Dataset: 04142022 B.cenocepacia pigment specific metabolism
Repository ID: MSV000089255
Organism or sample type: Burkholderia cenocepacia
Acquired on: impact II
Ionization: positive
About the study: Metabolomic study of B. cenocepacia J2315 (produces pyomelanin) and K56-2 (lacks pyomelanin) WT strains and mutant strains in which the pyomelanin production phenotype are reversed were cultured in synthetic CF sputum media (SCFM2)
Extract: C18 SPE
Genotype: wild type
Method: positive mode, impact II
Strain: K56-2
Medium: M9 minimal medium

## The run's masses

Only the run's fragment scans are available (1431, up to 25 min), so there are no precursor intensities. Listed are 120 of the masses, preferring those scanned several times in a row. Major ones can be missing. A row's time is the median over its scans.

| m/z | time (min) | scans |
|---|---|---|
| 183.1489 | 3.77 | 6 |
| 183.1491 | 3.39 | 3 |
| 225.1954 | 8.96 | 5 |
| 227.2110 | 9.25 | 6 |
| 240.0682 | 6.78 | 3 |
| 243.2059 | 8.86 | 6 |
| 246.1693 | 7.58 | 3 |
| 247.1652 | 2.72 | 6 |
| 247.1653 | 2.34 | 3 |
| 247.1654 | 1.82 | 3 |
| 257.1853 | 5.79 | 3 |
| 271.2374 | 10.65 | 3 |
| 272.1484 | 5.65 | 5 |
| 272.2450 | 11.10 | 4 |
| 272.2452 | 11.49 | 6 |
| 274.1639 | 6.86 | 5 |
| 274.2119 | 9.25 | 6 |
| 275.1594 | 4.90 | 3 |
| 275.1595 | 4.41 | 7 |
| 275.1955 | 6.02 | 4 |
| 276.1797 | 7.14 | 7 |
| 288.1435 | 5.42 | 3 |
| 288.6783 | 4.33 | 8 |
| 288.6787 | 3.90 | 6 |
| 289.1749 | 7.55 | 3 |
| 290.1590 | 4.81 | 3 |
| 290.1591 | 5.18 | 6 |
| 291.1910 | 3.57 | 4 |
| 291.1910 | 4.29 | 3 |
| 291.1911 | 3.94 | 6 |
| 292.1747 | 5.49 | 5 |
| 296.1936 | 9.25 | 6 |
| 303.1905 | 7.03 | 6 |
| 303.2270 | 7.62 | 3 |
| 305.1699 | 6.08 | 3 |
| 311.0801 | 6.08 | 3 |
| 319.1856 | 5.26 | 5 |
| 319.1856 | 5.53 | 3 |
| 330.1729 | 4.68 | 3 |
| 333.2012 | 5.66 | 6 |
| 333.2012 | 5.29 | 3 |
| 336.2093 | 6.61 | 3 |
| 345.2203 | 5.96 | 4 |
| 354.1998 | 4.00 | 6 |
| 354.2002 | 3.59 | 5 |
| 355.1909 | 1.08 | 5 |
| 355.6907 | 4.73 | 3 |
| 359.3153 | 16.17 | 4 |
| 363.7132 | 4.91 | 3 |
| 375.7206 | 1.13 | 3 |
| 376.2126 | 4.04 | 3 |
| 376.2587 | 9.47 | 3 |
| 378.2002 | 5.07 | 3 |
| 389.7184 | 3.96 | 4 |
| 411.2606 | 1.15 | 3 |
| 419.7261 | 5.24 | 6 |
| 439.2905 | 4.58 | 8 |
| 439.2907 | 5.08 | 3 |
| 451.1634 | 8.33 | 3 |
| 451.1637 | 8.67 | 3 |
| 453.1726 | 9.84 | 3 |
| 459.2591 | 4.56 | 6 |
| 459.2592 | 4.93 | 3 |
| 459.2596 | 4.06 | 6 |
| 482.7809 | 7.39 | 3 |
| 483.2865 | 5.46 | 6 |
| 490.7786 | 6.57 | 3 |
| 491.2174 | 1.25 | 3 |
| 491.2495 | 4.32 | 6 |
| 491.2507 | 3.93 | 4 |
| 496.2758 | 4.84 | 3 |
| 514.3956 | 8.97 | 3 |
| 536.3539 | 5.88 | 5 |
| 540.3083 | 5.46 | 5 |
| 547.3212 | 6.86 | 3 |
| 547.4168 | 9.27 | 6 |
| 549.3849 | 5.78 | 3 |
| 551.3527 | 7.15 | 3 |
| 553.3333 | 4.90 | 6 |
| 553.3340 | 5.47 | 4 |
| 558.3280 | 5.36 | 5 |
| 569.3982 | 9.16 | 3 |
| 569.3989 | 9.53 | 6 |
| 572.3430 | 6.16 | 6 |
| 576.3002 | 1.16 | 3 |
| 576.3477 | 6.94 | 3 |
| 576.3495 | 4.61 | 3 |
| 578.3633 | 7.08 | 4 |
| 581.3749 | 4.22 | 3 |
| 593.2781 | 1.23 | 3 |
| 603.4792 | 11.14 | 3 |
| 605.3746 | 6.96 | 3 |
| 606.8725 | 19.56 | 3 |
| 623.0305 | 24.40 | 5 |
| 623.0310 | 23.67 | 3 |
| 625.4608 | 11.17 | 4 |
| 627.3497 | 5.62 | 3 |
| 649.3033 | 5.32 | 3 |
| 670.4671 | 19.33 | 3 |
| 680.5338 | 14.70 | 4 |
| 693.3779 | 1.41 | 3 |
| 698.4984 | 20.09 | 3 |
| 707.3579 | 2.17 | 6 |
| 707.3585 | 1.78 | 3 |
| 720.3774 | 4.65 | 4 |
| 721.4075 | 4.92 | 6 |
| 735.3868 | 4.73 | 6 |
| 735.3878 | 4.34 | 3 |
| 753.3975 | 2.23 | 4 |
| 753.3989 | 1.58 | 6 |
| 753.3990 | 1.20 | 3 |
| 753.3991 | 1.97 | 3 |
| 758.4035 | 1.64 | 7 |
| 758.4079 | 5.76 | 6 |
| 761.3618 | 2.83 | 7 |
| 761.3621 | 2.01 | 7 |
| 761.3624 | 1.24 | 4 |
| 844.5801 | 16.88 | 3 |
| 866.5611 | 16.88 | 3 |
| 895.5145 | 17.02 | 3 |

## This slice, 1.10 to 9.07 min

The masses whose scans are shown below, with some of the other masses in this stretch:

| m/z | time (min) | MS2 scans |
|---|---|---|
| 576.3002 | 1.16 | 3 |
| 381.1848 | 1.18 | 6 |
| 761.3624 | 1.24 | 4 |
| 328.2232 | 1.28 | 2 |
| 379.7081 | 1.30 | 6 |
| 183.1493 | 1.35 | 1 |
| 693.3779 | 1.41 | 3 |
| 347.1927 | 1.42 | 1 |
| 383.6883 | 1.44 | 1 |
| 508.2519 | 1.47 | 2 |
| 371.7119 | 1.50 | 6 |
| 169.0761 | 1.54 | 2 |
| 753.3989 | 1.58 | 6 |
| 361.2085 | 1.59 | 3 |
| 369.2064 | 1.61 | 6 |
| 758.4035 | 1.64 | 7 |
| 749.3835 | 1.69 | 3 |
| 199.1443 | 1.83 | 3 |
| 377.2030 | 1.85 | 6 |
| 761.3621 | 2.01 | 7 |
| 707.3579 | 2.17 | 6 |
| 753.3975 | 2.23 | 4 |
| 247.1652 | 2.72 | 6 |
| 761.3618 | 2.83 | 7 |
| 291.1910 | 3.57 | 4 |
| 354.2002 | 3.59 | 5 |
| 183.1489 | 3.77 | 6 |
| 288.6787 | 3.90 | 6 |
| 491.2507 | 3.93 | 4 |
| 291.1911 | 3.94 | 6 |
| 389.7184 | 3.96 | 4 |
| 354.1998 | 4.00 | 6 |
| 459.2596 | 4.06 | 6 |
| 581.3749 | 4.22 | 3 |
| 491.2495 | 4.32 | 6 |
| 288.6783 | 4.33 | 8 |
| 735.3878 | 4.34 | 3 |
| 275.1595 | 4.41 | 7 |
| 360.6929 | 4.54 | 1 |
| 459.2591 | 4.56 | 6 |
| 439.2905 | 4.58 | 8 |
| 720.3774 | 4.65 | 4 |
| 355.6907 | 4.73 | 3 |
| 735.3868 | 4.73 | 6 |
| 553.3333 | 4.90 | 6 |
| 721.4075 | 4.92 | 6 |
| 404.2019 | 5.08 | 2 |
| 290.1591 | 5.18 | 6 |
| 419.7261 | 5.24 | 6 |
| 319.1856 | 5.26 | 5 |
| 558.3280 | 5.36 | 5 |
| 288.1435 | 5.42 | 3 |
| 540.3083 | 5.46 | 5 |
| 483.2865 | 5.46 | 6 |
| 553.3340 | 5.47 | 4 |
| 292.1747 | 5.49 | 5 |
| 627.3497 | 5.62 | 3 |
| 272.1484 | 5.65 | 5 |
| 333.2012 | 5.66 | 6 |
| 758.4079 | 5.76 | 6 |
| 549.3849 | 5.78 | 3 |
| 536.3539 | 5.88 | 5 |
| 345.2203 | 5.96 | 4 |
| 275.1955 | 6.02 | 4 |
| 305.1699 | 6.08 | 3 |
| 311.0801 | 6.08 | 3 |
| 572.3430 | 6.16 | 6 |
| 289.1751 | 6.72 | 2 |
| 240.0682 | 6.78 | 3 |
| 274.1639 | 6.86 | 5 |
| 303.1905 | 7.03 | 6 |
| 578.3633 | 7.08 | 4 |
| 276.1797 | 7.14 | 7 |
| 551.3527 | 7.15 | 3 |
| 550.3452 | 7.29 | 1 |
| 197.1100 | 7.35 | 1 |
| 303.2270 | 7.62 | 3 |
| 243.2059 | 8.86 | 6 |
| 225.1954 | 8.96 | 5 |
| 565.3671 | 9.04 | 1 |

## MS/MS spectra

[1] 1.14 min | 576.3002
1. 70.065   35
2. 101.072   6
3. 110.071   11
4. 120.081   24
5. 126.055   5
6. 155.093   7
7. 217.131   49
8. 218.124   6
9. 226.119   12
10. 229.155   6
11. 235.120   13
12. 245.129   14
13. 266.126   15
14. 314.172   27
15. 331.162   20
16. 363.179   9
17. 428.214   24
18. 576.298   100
Fragments with one fitting formula: 120.081 C8H10N+, 101.072 C4H9N2O+, 70.065 C4H8N+. Often a marker: 120.081 (phenylalanine immonium), 70.065 (proline immonium); isomers are possible. No confident formula. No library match.

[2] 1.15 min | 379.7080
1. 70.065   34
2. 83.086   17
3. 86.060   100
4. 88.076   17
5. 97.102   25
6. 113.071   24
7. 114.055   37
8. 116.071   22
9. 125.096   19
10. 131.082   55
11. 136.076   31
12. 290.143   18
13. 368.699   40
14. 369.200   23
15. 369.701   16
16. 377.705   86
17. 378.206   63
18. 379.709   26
Fragments with one fitting formula: 116.071 C5H10NO2+, 114.055 C5H8NO2+, 113.071 C5H9N2O+, 97.102 C7H13+, 88.076 C4H10NO+, 86.060 C4H8NO+, 83.086 C6H11+, 70.065 C4H8N+. Often a marker: 70.065 (proline immonium); isomers are possible. No confident formula. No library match.

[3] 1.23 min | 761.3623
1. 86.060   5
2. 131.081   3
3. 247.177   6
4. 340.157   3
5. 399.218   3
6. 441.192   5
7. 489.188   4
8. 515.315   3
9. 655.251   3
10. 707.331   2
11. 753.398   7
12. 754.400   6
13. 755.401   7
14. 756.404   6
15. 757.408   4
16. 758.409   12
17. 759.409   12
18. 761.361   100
Best ion formula, uncertain: C29H54N8NaO14+. Another ion of the same compound would help confirm this.
Assigned peaks: m/z 86.060 C4H8NO+ | m/z 761.361 C29H54N8NaO14+ precursor

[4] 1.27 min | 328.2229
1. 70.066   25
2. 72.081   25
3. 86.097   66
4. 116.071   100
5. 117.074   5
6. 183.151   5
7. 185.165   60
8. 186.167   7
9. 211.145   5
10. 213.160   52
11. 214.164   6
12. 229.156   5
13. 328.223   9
C16H30N3O4+; most likely C16H29N3O4 as [M+H]+. No structure assigned.
Assigned peaks: m/z 70.066 C4H8N+ | m/z 72.081 C4H10N+ | m/z 86.097 C5H12N+ | m/z 116.071 C5H10NO2+ | m/z 185.165 C10H21N2O+ | m/z 211.145 C11H19N2O2+ | m/z 213.160 C11H21N2O2+ | m/z 328.223 C16H30N3O4+ precursor
Ranked candidates for C16H29N3O4 [M+H]+: Ile-Val-Pro, CCC(C)C(N)C(=O)NC(C(=O)N1CCCC1C(=O)O)C(C)C (0.10) | Val-Ile-Pro, CCC(C)C(NC(=O)C(N)C(C)C)C(=O)N1CCCC1C(=O)O (0.08) | Leu-Val-Pro, CC(C)CC(N)C(=O)NC(C(=O)N1CCCC1C(=O)O)C(C)C (0.06) | Val-Leu-Pro, CC(C)CC(NC(=O)C(N)C(C)C)C(=O)N1CCCC1C(=O)O (0.04) | other (0.72)

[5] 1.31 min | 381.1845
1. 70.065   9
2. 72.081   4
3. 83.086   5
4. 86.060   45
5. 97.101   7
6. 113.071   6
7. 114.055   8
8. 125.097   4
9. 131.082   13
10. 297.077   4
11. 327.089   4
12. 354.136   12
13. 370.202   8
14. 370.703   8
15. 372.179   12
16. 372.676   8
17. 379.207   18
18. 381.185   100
Fragments with one fitting formula: 114.055 C5H8NO2+, 113.071 C5H9N2O+, 97.101 C7H13+, 86.060 C4H8NO+, 83.086 C6H11+, 72.081 C4H10N+, 70.065 C4H8N+. Often a marker: 70.065 (proline immonium); isomers are possible. No confident formula. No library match.

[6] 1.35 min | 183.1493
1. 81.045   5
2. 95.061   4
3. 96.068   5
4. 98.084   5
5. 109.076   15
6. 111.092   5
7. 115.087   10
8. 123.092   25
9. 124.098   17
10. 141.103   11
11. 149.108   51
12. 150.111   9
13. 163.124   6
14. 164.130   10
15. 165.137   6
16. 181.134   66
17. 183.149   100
The ion is C10H19N2O+.
Assigned peaks: m/z 81.045 C4H5N2+ | m/z 95.061 C5H7N2+ | m/z 109.076 C6H9N2+ | m/z 111.092 C6H11N2+ | m/z 115.087 C5H11N2O+ | m/z 123.092 C7H11N2+ | m/z 141.103 C7H13N2O+ | m/z 149.108 C9H13N2+ | m/z 183.149 C10H19N2O+ precursor

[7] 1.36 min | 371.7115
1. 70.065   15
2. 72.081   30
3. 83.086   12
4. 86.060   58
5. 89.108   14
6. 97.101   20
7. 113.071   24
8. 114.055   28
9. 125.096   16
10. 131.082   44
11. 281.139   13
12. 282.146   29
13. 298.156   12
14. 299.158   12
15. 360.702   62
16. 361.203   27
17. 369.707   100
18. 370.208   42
Fragments with one fitting formula: 114.055 C5H8NO2+, 113.071 C5H9N2O+, 97.101 C7H13+, 89.108 C4H13N2+, 86.060 C4H8NO+, 83.086 C6H11+, 72.081 C4H10N+, 70.065 C4H8N+. Often a marker: 70.065 (proline immonium); isomers are possible. No confident formula. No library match.

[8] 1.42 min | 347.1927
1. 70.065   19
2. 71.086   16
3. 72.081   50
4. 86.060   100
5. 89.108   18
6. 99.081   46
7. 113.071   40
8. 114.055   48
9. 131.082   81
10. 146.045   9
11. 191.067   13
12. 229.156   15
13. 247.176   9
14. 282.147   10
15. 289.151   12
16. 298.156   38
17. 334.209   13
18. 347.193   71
Fragments with one fitting formula: 114.055 C5H8NO2+, 113.071 C5H9N2O+, 89.108 C4H13N2+, 86.060 C4H8NO+, 72.081 C4H10N+, 71.086 C5H11+, 70.065 C4H8N+. Often a marker: 70.065 (proline immonium); isomers are possible. No confident formula. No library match.

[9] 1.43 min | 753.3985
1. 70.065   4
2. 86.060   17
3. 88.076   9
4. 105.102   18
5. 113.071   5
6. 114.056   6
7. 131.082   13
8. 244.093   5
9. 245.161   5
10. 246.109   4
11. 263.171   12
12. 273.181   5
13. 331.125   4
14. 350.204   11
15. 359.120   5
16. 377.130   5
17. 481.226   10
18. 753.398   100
Fragments with one fitting formula: 114.056 C5H8NO2+, 113.071 C5H9N2O+, 105.102 C4H13N2O+, 88.076 C4H10NO+, 86.060 C4H8NO+, 70.065 C4H8N+. Often a marker: 70.065 (proline immonium); isomers are possible. No confident formula. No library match.

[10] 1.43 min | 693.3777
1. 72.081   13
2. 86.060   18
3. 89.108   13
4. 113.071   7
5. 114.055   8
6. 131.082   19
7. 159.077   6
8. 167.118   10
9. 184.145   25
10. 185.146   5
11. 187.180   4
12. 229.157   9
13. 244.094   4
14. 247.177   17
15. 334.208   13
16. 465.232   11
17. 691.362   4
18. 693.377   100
Best ion formula, uncertain: C28H53N8O12+.
Assigned peaks: m/z 72.081 C4H10N+ | m/z 86.060 C4H8NO+ | m/z 89.108 C4H13N2+ | m/z 113.071 C5H9N2O+ | m/z 114.055 C5H8NO2+ | m/z 159.077 C6H11N2O3+ | m/z 167.118 C9H15N2O+ | m/z 184.145 C9H18N3O+ | m/z 187.180 C10H23N2O+ | m/z 247.177 C10H23N4O3+ | m/z 334.208 C13H28N5O5+ | m/z 693.377 C28H53N8O12+ precursor

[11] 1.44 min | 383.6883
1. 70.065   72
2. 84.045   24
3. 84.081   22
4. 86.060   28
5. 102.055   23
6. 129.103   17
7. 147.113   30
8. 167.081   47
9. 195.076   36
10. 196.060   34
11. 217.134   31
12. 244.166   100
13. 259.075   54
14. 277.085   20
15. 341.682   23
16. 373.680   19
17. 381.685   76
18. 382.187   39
Fragments with one fitting formula: 102.055 C4H8NO2+, 86.060 C4H8NO+, 84.081 C5H10N+, 84.045 C4H6NO+, 70.065 C4H8N+. Often a marker: 84.081 (lysine or pipecolate immonium), 84.045 (glutamate or glutamine fragment), 70.065 (proline immonium); isomers are possible. No confident formula. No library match.

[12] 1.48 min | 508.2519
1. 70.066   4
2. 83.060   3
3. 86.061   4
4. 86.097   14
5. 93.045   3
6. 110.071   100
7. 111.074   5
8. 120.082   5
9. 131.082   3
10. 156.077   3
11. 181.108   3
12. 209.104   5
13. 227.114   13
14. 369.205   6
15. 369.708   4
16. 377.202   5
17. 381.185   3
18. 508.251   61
C22H34N7O7+; most likely C22H33N7O7 as [M+H]+. No structure assigned. This scan alone may not settle the call.
Assigned peaks: m/z 70.066 C4H8N+ | m/z 86.061 C4H8NO+ | m/z 86.097 C5H12N+ | m/z 110.071 C5H8N3+ | m/z 120.082 C8H10N+ | m/z 369.205 C19H25N6O2+ | m/z 377.202 C15H29N4O7+ | m/z 508.251 C22H34N7O7+ precursor
Ranked candidates for C22H33N7O7 [M+H]+: CCC(C)C(NC(=O)CNC(=O)C1CCC(=O)N1)C(=O)NC(Cc1cnc[nH]1)C(=O)NC(C)C(=O)O (in silico) (0.17) | other (0.83)

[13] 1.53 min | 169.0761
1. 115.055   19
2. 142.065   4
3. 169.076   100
[M+H]+ of C11H8N2; a weak lead is Norharman, c1ccc2c(c1)[nH]c1cnccc12 or something close to it. Likely class: Indoles and derivatives.
Assigned peaks: m/z 115.055 C9H7+ | m/z 142.065 C10H8N+ | m/z 169.076 C11H9N2+ precursor
Ranked candidates for C11H8N2 [M+H]+: Norharman, c1ccc2c(c1)[nH]c1cnccc12 (0.27) | 5-Carboline, c1ccc2c(c1)[nH]c1ccncc12 (0.04) | other (0.69)

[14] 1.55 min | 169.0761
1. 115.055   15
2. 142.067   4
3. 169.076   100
[M+H]+ of C11H8N2; a weak lead is Norharman, c1ccc2c(c1)[nH]c1cnccc12 or something close to it. Likely class: Indoles and derivatives.
Assigned peaks: m/z 115.055 C9H7+ | m/z 169.076 C11H9N2+ precursor
Ranked candidates for C11H8N2 [M+H]+: Norharman, c1ccc2c(c1)[nH]c1cnccc12 (0.27) | 5-Carboline, c1ccc2c(c1)[nH]c1ccncc12 (0.04) | other (0.69)

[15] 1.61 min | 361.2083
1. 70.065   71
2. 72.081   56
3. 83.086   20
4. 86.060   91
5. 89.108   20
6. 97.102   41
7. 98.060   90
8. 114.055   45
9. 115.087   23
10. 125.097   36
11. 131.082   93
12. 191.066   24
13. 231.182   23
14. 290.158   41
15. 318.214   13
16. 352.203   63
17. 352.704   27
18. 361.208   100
Best ion formula, uncertain: C15H29N4O6+. The call may need more than this one scan.
Assigned peaks: m/z 70.065 C4H8N+ | m/z 72.081 C4H10N+ | m/z 83.086 C6H11+ | m/z 86.060 C4H8NO+ | m/z 89.108 C4H13N2+ | m/z 97.102 C7H13+ | m/z 98.060 C5H8NO+ | m/z 114.055 C5H8NO2+ | m/z 115.087 C5H11N2O+ | m/z 125.097 C8H13O+ | m/z 191.066 C6H11N2O5+ | m/z 231.182 C10H23N4O2+ | m/z 290.158 C13H24NO6+ | m/z 361.208 C15H29N4O6+ precursor
Ranked candidates for C15H28N4O6 [M+H]+: Ile-Gln-Thr, CCC(C)C(N)C(=O)NC(CCC(N)=O)C(=O)NC(C(=O)O)C(C)O (0.15) | Leu-Gln-Thr, CC(C)CC(N)C(=O)NC(CCC(N)=O)C(=O)NC(C(=O)O)C(C)O (0.05) | other (0.80)

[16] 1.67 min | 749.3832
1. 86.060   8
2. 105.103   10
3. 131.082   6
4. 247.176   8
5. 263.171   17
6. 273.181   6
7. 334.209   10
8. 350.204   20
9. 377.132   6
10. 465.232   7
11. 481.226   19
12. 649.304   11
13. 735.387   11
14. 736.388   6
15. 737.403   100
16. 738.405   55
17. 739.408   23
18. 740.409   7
Fragments with one fitting formula: 105.103 C4H13N2O+, 86.060 C4H8NO+. No confident formula. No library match.

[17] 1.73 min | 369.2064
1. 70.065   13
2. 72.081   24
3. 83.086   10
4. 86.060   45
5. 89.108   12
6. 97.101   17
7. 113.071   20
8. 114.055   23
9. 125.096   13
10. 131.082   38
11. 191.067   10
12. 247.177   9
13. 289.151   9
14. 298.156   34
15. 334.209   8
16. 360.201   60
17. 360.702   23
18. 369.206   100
Fragments with one fitting formula: 114.055 C5H8NO2+, 113.071 C5H9N2O+, 97.101 C7H13+, 89.108 C4H13N2+, 86.060 C4H8NO+, 83.086 C6H11+, 72.081 C4H10N+, 70.065 C4H8N+. Often a marker: 70.065 (proline immonium); isomers are possible. No confident formula. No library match.

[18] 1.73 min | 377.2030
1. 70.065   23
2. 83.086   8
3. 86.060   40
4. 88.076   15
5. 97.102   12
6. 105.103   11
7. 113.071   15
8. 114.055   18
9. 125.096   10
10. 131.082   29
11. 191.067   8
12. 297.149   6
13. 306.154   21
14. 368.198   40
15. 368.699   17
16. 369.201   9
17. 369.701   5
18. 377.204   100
Fragments with one fitting formula: 114.055 C5H8NO2+, 113.071 C5H9N2O+, 105.103 C4H13N2O+, 97.102 C7H13+, 88.076 C4H10NO+, 86.060 C4H8NO+, 83.086 C6H11+, 70.065 C4H8N+. Often a marker: 70.065 (proline immonium); isomers are possible. No confident formula. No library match.

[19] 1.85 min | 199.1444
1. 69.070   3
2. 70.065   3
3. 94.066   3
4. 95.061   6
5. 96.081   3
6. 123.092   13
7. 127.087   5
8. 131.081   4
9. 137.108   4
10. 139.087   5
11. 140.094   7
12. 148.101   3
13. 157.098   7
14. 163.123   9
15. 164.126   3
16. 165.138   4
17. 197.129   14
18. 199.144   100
Best ion formula, uncertain: C10H19N2O2+.
Assigned peaks: m/z 69.070 C5H9+ | m/z 70.065 C4H8N+ | m/z 94.066 C6H8N+ | m/z 95.061 C5H7N2+ | m/z 96.081 C6H10N+ | m/z 123.092 C7H11N2+ | m/z 127.087 C6H11N2O+ | m/z 137.108 C8H13N2+ | m/z 139.087 C7H11N2O+ | m/z 157.098 C7H13N2O2+ | m/z 163.123 C10H15N2+ | m/z 199.144 C10H19N2O2+ precursor

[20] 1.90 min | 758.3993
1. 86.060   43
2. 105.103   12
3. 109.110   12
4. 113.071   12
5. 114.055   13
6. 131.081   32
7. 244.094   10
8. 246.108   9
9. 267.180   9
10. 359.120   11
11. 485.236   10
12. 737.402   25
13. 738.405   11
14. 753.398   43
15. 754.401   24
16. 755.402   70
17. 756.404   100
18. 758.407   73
Fragments with one fitting formula: 114.055 C5H8NO2+, 113.071 C5H9N2O+, 105.103 C4H13N2O+, 86.060 C4H8NO+. No confident formula. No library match.

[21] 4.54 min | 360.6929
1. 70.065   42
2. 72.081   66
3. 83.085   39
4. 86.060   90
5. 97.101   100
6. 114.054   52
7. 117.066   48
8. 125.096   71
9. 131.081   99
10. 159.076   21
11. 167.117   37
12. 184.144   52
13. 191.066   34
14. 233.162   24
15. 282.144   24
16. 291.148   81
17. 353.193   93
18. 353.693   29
Fragments with one fitting formula: 97.101 C7H13+, 86.060 C4H8NO+, 83.085 C6H11+, 72.081 C4H10N+, 70.065 C4H8N+. Often a marker: 70.065 (proline immonium); isomers are possible. No confident formula. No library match.

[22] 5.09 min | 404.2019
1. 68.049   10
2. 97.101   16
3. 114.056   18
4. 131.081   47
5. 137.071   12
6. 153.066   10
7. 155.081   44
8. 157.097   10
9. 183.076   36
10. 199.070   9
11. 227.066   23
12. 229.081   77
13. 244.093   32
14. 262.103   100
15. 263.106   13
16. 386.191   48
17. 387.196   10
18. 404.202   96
C17H30N3O8+; most likely C17H29N3O8 as [M+H]+. No structure assigned.
Assigned peaks: m/z 68.049 C4H6N+ | m/z 97.101 C7H13+ | m/z 114.056 C5H8NO2+ | m/z 137.071 C7H9N2O+ | m/z 153.066 C7H9N2O2+ | m/z 155.081 C7H11N2O2+ | m/z 157.097 C7H13N2O2+ | m/z 183.076 C8H11N2O3+ | m/z 199.070 C8H11N2O4+ | m/z 227.066 C9H11N2O5+ | m/z 229.081 C9H13N2O5+ | m/z 244.093 C9H14N3O5+ | m/z 262.103 C9H16N3O6+ | m/z 386.191 C17H28N3O7+ | m/z 404.202 C17H30N3O8+ precursor

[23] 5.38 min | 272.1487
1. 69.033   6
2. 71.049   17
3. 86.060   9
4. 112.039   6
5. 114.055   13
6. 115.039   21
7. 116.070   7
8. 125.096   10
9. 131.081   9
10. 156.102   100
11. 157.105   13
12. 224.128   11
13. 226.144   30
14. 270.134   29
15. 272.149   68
The ion is C13H22NO5+.
Assigned peaks: m/z 69.033 C4H5O+ | m/z 71.049 C4H7O+ | m/z 86.060 C4H8NO+ | m/z 112.039 C5H6NO2+ | m/z 114.055 C5H8NO2+ | m/z 115.039 C5H7O3+ | m/z 116.070 C5H10NO2+ | m/z 125.096 C8H13O+ | m/z 156.102 C8H14NO2+ | m/z 224.128 C12H18NO3+ | m/z 226.144 C12H20NO3+ | m/z 272.149 C13H22NO5+ precursor

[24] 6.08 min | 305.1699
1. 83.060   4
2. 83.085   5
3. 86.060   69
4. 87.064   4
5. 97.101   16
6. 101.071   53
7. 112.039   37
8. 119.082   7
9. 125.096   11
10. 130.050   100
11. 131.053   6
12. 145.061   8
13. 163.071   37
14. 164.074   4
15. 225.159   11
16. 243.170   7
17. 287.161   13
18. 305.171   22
C13H25N2O6+; most likely C13H24N2O6 as [M+H]+. No structure assigned.
Assigned peaks: m/z 83.060 C4H7N2+ | m/z 83.085 C6H11+ | m/z 86.060 C4H8NO+ | m/z 97.101 C7H13+ | m/z 101.071 C4H9N2O+ | m/z 112.039 C5H6NO2+ | m/z 119.082 C4H11N2O2+ | m/z 125.096 C8H13O+ | m/z 130.050 C5H8NO3+ | m/z 145.061 C5H9N2O3+ | m/z 163.071 C5H11N2O4+ | m/z 225.159 C12H21N2O2+ | m/z 243.170 C12H23N2O3+ | m/z 287.161 C13H23N2O5+ | m/z 305.171 C13H25N2O6+ precursor

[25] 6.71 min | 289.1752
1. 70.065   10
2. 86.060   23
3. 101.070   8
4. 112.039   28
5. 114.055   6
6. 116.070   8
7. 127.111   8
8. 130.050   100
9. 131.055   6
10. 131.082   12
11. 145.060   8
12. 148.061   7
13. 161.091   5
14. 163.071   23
C13H25N2O5+; most likely C13H24N2O5 as [M+H]+. No structure assigned.
Assigned peaks: m/z 70.065 C4H8N+ | m/z 86.060 C4H8NO+ | m/z 101.070 C4H9N2O+ | m/z 112.039 C5H6NO2+ | m/z 114.055 C5H8NO2+ | m/z 116.070 C5H10NO2+ | m/z 127.111 C8H15O+ | m/z 130.050 C5H8NO3+ | m/z 145.060 C5H9N2O3+ | m/z 148.061 C5H10NO4+ | m/z 161.091 C6H13N2O3+ | m/z 163.071 C5H11N2O4+

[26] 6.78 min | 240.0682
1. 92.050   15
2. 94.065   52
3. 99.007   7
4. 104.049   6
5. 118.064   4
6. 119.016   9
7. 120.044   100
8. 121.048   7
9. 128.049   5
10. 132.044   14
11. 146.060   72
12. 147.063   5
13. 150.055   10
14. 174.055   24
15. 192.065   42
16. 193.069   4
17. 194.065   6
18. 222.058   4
[M+H]+ of C11H13NO3S; best candidate, uncertain: Thiobutacin, CSC(CC(=O)c1ccccc1N)C(=O)O.
Assigned peaks: m/z 92.050 C6H6N+ | m/z 94.065 C6H8N+ | m/z 99.007 C4H3O3+ | m/z 104.049 C7H6N+ | m/z 119.016 C4H7O2S+ | m/z 120.044 C7H6NO+ | m/z 128.049 C9H6N+ | m/z 132.044 C8H6NO+ | m/z 146.060 C9H8NO+ | m/z 150.055 C8H8NO2+ | m/z 174.055 C10H8NO2+ | m/z 192.065 C10H10NO3+ | m/z 194.065 C10H12NOS+ | m/z 222.058 C11H12NO2S+
Ranked candidates for C11H13NO3S [M+H]+: Thiobutacin, CSC(CC(=O)c1ccccc1N)C(=O)O (0.69) | 4-anilino-2-methylsulfanyl-4-oxobutanoic acid, CSC(CC(=O)Nc1ccccc1)C(=O)O (0.06) | other (0.25)

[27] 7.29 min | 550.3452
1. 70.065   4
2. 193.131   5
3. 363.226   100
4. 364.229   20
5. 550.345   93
Best ion formula, uncertain: C27H49N3NaO7+.
Assigned peaks: m/z 70.065 C4H8N+ | m/z 193.131 C9H18N2NaO+ | m/z 550.345 C27H49N3NaO7+ precursor

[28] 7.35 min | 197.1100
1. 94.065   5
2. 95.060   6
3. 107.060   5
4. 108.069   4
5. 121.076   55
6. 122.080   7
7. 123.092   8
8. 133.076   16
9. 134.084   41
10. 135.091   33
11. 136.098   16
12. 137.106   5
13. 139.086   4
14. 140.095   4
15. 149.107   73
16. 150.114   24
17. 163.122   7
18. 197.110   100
C10H17N2S+; most likely C10H16N2S as [M+H]+. No structure assigned.
Assigned peaks: m/z 94.065 C6H8N+ | m/z 95.060 C5H7N2+ | m/z 107.060 C6H7N2+ | m/z 121.076 C7H9N2+ | m/z 123.092 C7H11N2+ | m/z 133.076 C8H9N2+ | m/z 135.091 C8H11N2+ | m/z 137.106 C8H13N2+ | m/z 149.107 C9H13N2+ | m/z 163.122 C10H15N2+ | m/z 197.110 C10H17N2S+ precursor

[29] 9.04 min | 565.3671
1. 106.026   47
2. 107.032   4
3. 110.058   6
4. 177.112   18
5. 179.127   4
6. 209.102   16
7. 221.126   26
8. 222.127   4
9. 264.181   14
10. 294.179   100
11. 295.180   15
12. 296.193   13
Best ion formula, uncertain: C26H50N6NaO6+.
Assigned peaks: m/z 106.026 C4H5NNaO+ | m/z 110.058 C4H9NNaO+

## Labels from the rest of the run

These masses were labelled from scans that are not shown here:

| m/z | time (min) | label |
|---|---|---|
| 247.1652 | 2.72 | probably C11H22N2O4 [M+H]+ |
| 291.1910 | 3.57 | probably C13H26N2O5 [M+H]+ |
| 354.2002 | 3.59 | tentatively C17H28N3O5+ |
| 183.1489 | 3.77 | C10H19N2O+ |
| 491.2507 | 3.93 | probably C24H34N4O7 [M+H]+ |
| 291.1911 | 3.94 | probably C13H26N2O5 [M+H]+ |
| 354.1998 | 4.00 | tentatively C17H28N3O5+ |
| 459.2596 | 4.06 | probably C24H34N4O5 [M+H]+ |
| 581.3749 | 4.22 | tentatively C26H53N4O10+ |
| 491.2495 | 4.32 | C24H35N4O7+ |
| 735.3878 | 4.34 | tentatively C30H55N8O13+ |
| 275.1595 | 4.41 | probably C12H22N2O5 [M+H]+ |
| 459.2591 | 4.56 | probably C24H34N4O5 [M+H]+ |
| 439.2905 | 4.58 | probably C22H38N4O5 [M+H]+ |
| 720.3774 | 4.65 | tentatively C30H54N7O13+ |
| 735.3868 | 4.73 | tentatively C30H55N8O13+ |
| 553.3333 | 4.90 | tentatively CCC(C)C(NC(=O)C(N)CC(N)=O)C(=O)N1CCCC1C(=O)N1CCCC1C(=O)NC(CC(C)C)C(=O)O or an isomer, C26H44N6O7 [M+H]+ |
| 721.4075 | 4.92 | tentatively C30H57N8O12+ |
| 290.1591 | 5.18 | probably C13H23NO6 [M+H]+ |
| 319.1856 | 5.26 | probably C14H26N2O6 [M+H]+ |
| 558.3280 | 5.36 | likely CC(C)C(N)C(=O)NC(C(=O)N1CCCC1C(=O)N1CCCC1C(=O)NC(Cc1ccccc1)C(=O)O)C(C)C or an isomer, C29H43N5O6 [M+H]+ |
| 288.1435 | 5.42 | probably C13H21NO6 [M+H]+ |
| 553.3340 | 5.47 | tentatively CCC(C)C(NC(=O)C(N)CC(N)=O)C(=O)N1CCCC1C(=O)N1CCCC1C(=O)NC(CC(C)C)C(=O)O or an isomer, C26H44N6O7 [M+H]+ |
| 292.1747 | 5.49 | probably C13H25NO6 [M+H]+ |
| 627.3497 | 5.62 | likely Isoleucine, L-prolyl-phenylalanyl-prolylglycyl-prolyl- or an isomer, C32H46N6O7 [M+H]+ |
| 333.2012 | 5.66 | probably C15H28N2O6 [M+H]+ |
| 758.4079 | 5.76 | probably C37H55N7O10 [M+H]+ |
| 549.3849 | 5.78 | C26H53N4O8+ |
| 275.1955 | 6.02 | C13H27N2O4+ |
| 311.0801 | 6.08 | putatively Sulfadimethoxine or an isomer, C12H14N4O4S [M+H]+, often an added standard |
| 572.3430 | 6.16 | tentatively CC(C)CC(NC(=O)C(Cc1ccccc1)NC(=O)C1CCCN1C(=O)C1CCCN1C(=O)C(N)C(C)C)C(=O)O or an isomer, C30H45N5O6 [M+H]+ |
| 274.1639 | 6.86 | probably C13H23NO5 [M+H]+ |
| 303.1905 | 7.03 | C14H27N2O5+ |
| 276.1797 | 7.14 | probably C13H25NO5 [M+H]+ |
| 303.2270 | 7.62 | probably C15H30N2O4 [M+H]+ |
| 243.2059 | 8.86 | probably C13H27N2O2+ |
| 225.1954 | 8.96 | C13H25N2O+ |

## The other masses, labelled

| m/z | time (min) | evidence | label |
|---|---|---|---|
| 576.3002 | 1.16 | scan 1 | not assigned |
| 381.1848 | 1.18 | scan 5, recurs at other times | not assigned (perhaps background, or a peak's tail) |
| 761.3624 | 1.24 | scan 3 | tentatively C29H54N8NaO14+ |
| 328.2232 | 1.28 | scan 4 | probably C16H29N3O4 [M+H]+ |
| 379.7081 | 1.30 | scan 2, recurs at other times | not assigned (perhaps background, or a peak's tail) |
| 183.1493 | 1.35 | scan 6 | C10H19N2O+ |
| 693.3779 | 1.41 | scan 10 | tentatively C28H53N8O12+ |
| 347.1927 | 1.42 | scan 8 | not assigned |
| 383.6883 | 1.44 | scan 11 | not assigned |
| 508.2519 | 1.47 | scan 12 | probably C22H33N7O7 [M+H]+ |
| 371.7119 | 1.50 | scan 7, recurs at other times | not assigned (perhaps background, or a peak's tail) |
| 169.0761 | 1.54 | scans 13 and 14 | tentatively Norharman or an isomer, C11H8N2 [M+H]+ |
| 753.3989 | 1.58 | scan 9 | not assigned |
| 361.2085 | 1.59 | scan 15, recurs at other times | tentatively C15H29N4O6+ (perhaps background, or a peak's tail) |
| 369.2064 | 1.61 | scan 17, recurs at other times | not assigned (perhaps background, or a peak's tail) |
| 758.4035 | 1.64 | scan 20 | not assigned |
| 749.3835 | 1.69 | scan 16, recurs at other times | not assigned (perhaps background, or a peak's tail) |
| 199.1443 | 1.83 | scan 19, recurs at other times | tentatively C10H19N2O2+ (perhaps background, or a peak's tail) |
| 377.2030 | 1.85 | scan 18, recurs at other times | not assigned (perhaps background, or a peak's tail) |
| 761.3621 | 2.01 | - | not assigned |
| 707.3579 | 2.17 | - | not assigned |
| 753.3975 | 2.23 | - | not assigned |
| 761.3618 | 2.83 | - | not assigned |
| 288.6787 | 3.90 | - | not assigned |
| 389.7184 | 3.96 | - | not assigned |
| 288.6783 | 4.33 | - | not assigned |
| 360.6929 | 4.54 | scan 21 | not assigned |
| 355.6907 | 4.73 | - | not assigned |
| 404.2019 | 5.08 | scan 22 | probably C17H29N3O8 [M+H]+ |
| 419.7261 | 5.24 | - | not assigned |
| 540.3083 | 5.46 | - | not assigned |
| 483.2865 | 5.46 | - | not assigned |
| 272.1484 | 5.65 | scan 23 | C13H22NO5+ |
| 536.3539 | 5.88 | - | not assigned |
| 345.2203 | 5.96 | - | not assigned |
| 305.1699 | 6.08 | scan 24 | probably C13H24N2O6 [M+H]+ |
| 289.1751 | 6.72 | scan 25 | probably C13H24N2O5 [M+H]+ |
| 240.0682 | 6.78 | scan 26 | tentatively Thiobutacin, C11H13NO3S [M+H]+ |
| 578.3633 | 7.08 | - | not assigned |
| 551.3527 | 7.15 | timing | probably [2M+H]+ of the molecule that gives 276.1797 (C13H25NO5) |
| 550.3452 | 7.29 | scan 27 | tentatively C27H49N3NaO7+ |
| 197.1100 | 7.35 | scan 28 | probably C10H16N2S [M+H]+ |
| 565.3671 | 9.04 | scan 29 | tentatively C26H50N6NaO6+ |

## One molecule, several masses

- At 7.14 min, 2 masses probably come from one molecule, C13H25NO5: 276.1797 [M+H]+ and 551.3527 [2M+H]+.